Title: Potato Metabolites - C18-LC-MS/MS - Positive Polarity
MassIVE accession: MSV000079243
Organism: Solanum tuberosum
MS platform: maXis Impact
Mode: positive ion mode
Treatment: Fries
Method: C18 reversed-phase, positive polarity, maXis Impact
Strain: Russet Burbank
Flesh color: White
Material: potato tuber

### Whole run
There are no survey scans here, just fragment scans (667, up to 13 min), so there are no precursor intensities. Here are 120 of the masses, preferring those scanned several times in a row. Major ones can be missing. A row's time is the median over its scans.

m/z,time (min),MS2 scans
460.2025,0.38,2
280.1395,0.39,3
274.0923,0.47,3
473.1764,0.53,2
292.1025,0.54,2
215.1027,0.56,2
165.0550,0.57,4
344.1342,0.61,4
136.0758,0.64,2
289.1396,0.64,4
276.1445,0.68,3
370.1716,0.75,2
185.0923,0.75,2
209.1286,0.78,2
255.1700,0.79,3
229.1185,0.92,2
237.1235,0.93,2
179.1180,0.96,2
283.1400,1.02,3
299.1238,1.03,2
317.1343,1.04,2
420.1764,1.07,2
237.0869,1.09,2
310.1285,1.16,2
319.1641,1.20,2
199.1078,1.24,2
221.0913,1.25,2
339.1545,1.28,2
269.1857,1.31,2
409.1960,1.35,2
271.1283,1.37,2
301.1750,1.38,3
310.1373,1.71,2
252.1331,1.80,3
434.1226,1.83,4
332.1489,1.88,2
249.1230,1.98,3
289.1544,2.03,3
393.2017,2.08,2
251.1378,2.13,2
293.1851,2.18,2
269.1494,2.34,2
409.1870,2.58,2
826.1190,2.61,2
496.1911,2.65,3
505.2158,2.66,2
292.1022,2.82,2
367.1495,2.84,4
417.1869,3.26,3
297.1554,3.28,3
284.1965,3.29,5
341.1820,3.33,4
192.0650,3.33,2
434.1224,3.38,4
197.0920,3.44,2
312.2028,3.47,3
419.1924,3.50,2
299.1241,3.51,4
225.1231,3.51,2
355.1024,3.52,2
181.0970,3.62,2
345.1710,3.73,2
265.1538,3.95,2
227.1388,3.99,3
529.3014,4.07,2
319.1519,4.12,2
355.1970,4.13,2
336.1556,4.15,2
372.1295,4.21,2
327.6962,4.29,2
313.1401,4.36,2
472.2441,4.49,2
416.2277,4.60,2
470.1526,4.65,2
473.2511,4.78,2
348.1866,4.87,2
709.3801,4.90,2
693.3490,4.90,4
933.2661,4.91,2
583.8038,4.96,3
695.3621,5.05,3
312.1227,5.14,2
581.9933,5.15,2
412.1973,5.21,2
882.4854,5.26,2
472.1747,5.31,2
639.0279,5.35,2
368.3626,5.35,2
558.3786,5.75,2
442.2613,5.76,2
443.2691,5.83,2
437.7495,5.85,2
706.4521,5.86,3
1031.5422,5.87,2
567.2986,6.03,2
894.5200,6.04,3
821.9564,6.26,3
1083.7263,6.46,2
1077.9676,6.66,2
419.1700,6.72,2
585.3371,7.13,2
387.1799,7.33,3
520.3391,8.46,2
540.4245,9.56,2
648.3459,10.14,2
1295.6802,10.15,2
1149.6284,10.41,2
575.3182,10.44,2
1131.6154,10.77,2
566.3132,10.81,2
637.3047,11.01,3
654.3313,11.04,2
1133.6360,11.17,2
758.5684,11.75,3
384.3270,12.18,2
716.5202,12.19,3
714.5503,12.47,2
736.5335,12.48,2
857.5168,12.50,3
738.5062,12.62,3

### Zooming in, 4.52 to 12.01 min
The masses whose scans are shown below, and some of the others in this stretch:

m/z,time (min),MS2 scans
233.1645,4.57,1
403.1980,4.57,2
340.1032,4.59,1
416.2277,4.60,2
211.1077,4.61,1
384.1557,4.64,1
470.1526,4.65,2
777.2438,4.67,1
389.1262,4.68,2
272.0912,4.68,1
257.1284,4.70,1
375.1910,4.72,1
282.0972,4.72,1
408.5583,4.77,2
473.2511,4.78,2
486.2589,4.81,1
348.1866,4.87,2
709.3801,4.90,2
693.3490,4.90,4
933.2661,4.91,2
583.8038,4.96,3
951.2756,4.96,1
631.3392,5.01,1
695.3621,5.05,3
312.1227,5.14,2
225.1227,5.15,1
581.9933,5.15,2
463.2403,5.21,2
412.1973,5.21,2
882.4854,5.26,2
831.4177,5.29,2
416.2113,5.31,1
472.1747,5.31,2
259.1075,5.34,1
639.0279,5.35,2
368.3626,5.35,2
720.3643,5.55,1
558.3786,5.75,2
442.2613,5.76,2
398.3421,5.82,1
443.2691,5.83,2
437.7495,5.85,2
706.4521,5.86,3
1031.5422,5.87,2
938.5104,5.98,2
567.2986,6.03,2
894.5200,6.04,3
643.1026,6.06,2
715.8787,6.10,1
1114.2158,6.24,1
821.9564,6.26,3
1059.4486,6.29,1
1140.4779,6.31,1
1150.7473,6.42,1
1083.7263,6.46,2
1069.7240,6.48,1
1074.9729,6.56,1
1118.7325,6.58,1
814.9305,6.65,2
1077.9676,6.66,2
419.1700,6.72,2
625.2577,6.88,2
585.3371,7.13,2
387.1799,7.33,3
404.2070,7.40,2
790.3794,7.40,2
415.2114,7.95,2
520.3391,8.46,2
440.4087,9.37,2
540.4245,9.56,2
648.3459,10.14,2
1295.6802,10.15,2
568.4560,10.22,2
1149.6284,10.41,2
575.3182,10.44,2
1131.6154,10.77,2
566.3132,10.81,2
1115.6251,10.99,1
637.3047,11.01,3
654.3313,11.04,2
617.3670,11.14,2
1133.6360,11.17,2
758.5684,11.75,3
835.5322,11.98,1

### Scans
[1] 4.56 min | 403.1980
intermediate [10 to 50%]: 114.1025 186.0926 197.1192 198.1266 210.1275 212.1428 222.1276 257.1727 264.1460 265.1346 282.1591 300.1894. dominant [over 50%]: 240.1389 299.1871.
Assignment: Formula candidates: C20H27N4O5+, score 0.25.

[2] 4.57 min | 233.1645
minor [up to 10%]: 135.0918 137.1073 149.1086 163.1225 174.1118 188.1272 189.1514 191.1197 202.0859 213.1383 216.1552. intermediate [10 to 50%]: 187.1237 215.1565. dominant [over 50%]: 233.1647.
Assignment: Likely formula C14H20N2O ([M+H]+, ion C14H21N2O+).

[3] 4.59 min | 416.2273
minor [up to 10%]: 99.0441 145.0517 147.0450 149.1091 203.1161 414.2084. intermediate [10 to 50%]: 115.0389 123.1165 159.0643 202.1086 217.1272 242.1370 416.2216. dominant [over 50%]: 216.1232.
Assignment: Likely formula C20H33NO8 ([M+H]+, ion C20H34NO8+). Estimated probability 0.93.
Assigned peaks:
- m/z 242.1370 C12H20NO4+
- m/z 216.1232 C10H18NO4+
- m/z 202.1086 C9H16NO4+
- m/z 159.0643 C7H11O4+
- m/z 147.0450 C9H7O2+
- m/z 123.1165 C9H15+
- m/z 115.0389 C5H7O3+
- m/z 99.0441 C5H7O2+
Ranked candidates for C20H33NO8 [M+H]+:
- COC(=O)CCC(=O)OCCN1C(C)(C)CC(OC(=O)CCC(=O)O)CC1(C)C (in silico) (17%)
- not listed (83%)

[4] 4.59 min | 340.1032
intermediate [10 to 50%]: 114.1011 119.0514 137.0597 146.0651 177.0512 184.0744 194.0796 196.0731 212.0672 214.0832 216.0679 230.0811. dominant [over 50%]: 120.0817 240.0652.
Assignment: Low-mass fragments fit 120.0817 C8H10N+. Often a marker: 120.0817 (phenylalanine immonium); isomers are possible.

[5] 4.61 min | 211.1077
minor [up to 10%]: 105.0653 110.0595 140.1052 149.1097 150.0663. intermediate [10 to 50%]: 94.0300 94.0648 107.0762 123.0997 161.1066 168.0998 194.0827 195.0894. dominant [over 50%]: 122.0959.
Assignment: Likely formula C10H14N2O3 ([M+H]+, ion C10H15N2O3+). Estimated probability 0.82.
Assigned peaks:
- m/z 195.0894 C10H13NO3+•
- m/z 122.0959 C8H12N+
- m/z 110.0595 C6H8NO+
- m/z 105.0653 C3H9N2O2+
- m/z 94.0648 C6H8N+
- m/z 94.0300 C5H4NO+

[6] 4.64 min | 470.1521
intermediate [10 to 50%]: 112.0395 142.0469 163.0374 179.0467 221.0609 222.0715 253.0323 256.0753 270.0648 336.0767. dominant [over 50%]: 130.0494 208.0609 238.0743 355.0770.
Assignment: Low-mass fragments fit 130.0494 C5H8NO3+, 112.0395 C5H6NO2+.

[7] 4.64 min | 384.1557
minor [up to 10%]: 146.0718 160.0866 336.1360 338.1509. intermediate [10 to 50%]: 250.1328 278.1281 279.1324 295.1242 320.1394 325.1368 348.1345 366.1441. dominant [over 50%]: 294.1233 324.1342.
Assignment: Ion formula probably C20H22N3O5+. Estimated probability 0.59.
Assigned peaks:
- m/z 366.1441 C20H20N3O4+
- m/z 348.1345 C20H18N3O3+
- m/z 338.1509 C19H20N3O3+
- m/z 336.1360 C19H18N3O3+
- m/z 324.1342 C18H18N3O3+
- m/z 320.1394 C19H18N3O2+
- m/z 294.1233 C17H16N3O2+
- m/z 278.1281 C17H16N3O+
- m/z 250.1328 C16H16N3+
- m/z 160.0866 C9H10N3+
- m/z 146.0718 C8H8N3+

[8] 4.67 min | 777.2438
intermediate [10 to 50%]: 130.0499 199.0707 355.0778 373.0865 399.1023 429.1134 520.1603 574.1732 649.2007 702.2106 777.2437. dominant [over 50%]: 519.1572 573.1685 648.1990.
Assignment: Neutral losses: C2H5NO2 to 702.2106, C5H7NO3 to 648.1990. Low-mass fragments fit 130.0499 C5H8NO3+.

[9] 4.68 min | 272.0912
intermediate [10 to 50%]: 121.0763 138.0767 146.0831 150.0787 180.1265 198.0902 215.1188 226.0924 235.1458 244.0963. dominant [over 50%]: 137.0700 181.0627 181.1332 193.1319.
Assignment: Neutral losses: CO to 244.0963, C2H2O3 to 198.0902.

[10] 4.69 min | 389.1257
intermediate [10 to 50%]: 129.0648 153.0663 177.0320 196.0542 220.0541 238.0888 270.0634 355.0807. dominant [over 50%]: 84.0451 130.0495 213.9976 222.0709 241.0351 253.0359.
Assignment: Low-mass fragments fit 130.0495 C5H8NO3+, 84.0451 C4H6NO+. Often a marker: 84.0451 (glutamate or glutamine fragment); isomers are possible.

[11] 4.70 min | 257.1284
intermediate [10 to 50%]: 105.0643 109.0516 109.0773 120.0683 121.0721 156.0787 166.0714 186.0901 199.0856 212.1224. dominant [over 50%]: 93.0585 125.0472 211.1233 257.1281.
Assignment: Ion formula probably C15H17N2O2+.

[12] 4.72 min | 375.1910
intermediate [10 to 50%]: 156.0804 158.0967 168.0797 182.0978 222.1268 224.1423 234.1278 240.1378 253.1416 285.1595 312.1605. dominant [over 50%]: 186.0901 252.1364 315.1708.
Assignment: Neutral losses: C2H4O2 to 315.1708. Low-mass fragments fit 158.0967 C11H12N+, 156.0804 C11H10N+. Formula candidates: C20H27N2O5+, score 0.49.

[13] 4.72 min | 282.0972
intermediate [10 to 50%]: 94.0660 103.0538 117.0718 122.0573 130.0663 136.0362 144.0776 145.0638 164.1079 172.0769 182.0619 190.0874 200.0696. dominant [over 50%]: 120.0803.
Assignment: Ion formula probably C13H16NO6+.

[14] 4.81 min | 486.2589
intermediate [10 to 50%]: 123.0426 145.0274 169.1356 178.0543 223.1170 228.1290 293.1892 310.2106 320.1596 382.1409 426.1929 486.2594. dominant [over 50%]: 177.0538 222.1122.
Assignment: Likely formula C26H35N3O6 ([M+H]+, ion C26H36N3O6+). Estimated probability 0.98.
Assigned peaks:
- m/z 486.2594 precursor
- m/z 426.1929 C24H28NO6+
- m/z 382.1409 C22H22O6+•
- m/z 320.1596 C16H22N3O4+
- m/z 310.2106 C16H28N3O3+
- m/z 293.1892 C21H25O+
- m/z 222.1122 C12H16NO3+
- m/z 177.0538 C10H9O3+
- m/z 145.0274 C9H5O2+
- m/z 123.0426 C5H5N3O+•
Ranked candidates for C26H35N3O6 [M+H]+:
- COc1cc(C=CC(=O)NCCCCNCCCNC(=O)CCc2ccc(O)c(O)c2)ccc1O (in silico) (19%)
- COc1cc(C=CC(=O)NCCCNCCCCNC(=O)CCc2ccc(O)c(O)c2)ccc1O (in silico) (4%)
- not listed (77%)

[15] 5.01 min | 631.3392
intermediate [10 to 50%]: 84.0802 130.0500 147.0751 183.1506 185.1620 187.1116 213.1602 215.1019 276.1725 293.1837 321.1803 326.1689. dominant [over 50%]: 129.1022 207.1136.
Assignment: Low-mass fragments fit 130.0500 C5H8NO3+, 84.0802 C5H10N+. Often a marker: 84.0802 (lysine or pipecolate immonium); isomers are possible.

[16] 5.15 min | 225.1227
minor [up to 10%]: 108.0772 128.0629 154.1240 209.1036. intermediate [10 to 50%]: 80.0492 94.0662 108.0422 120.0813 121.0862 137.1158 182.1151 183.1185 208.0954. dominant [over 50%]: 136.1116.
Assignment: Likely formula C11H16N2O3 ([M+H]+, ion C11H17N2O3+). Estimated probability 0.93. Class: Carboxylic acids and derivatives.
Assigned peaks:
- m/z 208.0954 C11H14NO3+
- m/z 136.1116 C9H14N+
- m/z 121.0862 C5H13O3+
- m/z 120.0813 C8H10N+
- m/z 94.0662 C6H8N+
- m/z 80.0492 C5H6N+

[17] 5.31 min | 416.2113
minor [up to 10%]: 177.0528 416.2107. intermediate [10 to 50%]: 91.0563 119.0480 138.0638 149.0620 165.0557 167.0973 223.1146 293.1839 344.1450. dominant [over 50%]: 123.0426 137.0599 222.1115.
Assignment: Not annotated.

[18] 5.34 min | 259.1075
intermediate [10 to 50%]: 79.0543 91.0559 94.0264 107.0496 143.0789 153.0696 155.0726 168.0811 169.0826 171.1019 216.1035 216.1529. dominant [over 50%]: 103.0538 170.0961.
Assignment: Likely formula C14H14N2O3 ([M+H]+, ion C14H15N2O3+). Estimated probability 0.76.
Assigned peaks:
- m/z 216.1035 C13H14NO2+
- m/z 170.0961 C12H12N+
- m/z 168.0811 C12H10N+
- m/z 155.0726 C11H9N+•
- m/z 153.0696 C12H9+
- m/z 107.0496 C7H7O+
- m/z 103.0538 C8H7+
- m/z 79.0543 C6H7+

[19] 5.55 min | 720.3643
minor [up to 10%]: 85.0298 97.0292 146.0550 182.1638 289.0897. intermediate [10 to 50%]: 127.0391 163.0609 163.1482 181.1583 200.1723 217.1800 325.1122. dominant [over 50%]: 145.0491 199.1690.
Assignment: Likely formula C30H54O18 ([M+NH4]+, ion C30H58NO18+). Estimated probability 0.97.
Assigned peaks:
- m/z 325.1122 C12H21O10+
- m/z 289.0897 C12H17O8+
- m/z 217.1800 C12H25O3+
- m/z 199.1690 C12H23O2+
- m/z 181.1583 C12H21O+
- m/z 163.1482 C12H19+
- m/z 163.0609 C6H11O5+
- m/z 145.0491 C6H9O4+
- m/z 127.0391 C6H7O3+
- m/z 97.0292 C5H5O2+

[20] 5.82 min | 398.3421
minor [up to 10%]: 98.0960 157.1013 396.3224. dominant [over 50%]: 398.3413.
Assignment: Composition C27H44NO+; not identified further. Estimated probability 0.94. Class: Steroids and steroid derivatives.
Assigned peaks:
- m/z 398.3413 precursor
- m/z 157.1013 C12H13+
- m/z 98.0960 C6H12N+
Ranked candidates for C27H43NO [M+H]+:
- Veralinine, CC1CCC(C(C)C2(C)CCC3C2=CCC2C3CC=C3CC(O)CCC32C)NC1 (26%)
- CC1CCC2C(C)C3C(CC4C5CCC6=CC(O)CCC6(C)C5CCC43C)N2C1 (4%)
- not listed (70%)

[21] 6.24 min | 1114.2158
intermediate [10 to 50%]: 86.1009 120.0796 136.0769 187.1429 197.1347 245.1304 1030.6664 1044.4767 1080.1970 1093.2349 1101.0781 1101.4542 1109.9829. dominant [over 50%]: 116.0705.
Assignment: Low-mass fragments fit 136.0769 C8H10NO+, 116.0705 C5H10NO2+. Often a marker: 136.0769 (tyrosine immonium); isomers are possible.

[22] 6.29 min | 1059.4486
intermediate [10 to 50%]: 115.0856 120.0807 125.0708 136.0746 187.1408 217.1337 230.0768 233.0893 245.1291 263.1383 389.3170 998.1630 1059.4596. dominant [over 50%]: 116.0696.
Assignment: Tentatively Ornipressin, NCCCC(NC(=O)C1CCCN1C(=O)C1CSSCC(N)C(=O)NC(Cc2ccc(O)cc2)C(=O)NC(Cc2ccccc2)C(=O)NC(CCC(N)=O)C(=O)NC(CC(N)=O)C(=O)N1)C(=O)NCC(N)=O or a related isomer (C45H63N13O12S2, [M+NH4]+). Estimated probability 0.58.
Assigned peaks:
- m/z 1059.4596 precursor
- m/z 217.1337 C13H17N2O+
- m/z 125.0708 C6H9N2O+
- m/z 120.0807 C8H10N+
- m/z 116.0696 C5H10NO2+

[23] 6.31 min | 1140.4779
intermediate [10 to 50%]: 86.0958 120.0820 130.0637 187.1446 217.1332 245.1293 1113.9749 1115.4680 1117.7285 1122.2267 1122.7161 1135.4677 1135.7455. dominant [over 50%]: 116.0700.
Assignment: Low-mass fragments fit 116.0700 C5H10NO2+, 86.0958 C5H12N+. Often a marker: 86.0958 (leucine or isoleucine immonium); isomers are possible.

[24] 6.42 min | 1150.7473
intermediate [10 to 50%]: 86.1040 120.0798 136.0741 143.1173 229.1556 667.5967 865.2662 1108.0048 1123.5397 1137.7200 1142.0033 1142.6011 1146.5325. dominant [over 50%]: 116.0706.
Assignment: Low-mass fragments fit 116.0706 C5H10NO2+.

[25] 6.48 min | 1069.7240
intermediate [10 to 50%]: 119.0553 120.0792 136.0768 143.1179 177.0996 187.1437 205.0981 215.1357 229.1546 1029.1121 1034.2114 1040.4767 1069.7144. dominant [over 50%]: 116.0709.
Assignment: Low-mass fragments fit 136.0768 C8H10NO+, 116.0709 C5H10NO2+. Often a marker: 136.0768 (tyrosine immonium); isomers are possible.

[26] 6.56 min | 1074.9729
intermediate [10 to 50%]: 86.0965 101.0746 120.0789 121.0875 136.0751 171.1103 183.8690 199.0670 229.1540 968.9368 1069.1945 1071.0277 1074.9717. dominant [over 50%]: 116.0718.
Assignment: Low-mass fragments fit 116.0718 C5H10NO2+, 86.0965 C5H12N+. Often a marker: 86.0965 (leucine or isoleucine immonium); isomers are possible.

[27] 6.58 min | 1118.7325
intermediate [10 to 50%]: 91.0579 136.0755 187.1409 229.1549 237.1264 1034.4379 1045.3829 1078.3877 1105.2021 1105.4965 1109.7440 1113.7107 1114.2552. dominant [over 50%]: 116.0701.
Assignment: Low-mass fragments fit 116.0701 C5H10NO2+.

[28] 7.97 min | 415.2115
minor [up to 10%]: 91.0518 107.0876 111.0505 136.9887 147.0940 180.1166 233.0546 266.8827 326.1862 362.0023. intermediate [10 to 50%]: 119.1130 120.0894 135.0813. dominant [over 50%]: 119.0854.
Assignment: Composition C24H31O6+; not identified further. Estimated probability 0.96.
Assigned peaks:
- m/z 135.0813 C9H11O+
- m/z 119.0854 C9H11+

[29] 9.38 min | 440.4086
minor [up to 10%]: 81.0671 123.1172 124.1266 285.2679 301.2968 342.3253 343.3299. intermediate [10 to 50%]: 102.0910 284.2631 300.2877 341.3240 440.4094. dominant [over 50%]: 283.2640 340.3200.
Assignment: Likely formula C27H53NO3 ([M+H]+, ion C27H54NO3+). Estimated probability 0.90.
Assigned peaks:
- m/z 440.4094 precursor
- m/z 340.3200 C21H42NO2+
- m/z 300.2877 C18H38NO2+
- m/z 283.2640 C18H35O2+
- m/z 123.1172 C9H15+
- m/z 102.0910 C5H12NO+
Ranked candidates for C27H53NO3 [M+H]+:
- CCCCCCCCCCCCCCCC(=O)OCCN1C(C)(C)CC(O)CC1(C)C (in silico) (20%)
- not listed (80%)

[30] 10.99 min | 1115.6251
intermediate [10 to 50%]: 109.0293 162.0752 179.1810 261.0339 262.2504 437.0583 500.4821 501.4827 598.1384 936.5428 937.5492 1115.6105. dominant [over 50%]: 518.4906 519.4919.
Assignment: Low-mass fragments fit 109.0293 C6H5O2+.

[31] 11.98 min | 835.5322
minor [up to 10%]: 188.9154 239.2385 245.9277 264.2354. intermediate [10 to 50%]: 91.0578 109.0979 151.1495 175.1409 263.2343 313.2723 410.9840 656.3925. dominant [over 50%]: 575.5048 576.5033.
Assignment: [M+H]+ of PI 34:2, C43H79O13P. Estimated probability 0.93.
Assigned peaks:
- m/z 575.5048 C37H67O4+
- m/z 313.2723 C19H37O3+
- m/z 239.2385 C16H31O+

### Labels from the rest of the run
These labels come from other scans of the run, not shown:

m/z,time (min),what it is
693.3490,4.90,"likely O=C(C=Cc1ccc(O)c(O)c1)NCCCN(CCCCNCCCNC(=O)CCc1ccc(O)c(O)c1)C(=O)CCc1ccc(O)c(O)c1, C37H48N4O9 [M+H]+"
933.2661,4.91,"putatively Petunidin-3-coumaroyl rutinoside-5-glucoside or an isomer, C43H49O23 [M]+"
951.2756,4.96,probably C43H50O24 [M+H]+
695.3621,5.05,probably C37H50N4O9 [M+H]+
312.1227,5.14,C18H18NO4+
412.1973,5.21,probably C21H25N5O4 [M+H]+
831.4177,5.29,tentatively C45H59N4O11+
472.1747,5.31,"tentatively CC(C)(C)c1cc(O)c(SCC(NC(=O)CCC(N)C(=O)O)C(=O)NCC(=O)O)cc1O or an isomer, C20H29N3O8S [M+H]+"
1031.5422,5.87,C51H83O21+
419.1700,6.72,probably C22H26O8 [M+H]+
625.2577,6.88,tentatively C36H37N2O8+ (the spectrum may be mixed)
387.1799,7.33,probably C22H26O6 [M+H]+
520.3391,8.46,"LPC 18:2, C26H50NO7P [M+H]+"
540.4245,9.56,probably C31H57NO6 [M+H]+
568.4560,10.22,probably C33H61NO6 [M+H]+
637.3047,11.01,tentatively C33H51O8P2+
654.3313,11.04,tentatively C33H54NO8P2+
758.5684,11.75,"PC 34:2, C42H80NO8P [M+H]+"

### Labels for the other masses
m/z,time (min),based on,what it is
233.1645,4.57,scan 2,probably C14H20N2O [M+H]+
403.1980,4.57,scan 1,no label
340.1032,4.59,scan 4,no label
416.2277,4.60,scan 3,probably C20H33NO8 [M+H]+
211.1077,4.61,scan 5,probably C10H14N2O3 [M+H]+
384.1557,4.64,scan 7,tentatively C20H22N3O5+
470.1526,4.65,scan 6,no label
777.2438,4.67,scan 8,no label
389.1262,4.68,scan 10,no label
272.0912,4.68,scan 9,no label
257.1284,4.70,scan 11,tentatively C15H17N2O2+
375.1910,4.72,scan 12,no label
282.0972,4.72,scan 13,tentatively C13H16NO6+
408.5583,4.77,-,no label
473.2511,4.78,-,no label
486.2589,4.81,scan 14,probably C26H35N3O6 [M+H]+
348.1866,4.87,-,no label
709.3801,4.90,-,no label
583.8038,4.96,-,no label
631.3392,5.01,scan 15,no label
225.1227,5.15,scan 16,probably C11H16N2O3 [M+H]+
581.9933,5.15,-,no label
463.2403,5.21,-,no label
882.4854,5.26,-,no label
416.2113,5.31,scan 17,no label
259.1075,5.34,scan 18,probably C14H14N2O3 [M+H]+
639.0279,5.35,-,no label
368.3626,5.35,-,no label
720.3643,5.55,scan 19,probably C30H54O18 [M+NH4]+
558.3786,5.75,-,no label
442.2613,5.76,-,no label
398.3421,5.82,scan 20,C27H44NO+
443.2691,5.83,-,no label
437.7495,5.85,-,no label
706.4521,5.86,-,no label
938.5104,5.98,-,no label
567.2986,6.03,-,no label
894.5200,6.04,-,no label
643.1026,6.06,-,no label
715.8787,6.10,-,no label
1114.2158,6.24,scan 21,no label
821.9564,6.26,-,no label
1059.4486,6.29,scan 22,"tentatively Ornipressin or an isomer, C45H63N13O12S2 [M+NH4]+"
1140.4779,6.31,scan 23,no label
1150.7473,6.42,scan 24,no label
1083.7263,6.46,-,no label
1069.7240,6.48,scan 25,no label
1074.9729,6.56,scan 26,no label
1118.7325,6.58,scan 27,no label
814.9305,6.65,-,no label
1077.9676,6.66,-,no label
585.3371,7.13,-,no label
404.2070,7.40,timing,probably [M+NH4]+ of the molecule that gives 387.1799 (C22H26O6)
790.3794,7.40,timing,probably [2M+NH4]+ of the molecule that gives 387.1799 (C22H26O6)
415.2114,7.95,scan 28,C24H31O6+
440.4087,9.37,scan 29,probably C27H53NO3 [M+H]+
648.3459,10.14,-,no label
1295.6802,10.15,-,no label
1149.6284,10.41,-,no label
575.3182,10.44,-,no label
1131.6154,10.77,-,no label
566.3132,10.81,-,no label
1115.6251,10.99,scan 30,no label
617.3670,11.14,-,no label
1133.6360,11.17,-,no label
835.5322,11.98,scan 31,"PI 34:2, C43H79O13P [M+H]+"

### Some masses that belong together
- At 7.33 min, 3 masses probably come from one molecule, C22H26O6: 387.1799 [M+H]+, 404.2070 [M+NH4]+ and 790.3794 [2M+NH4]+.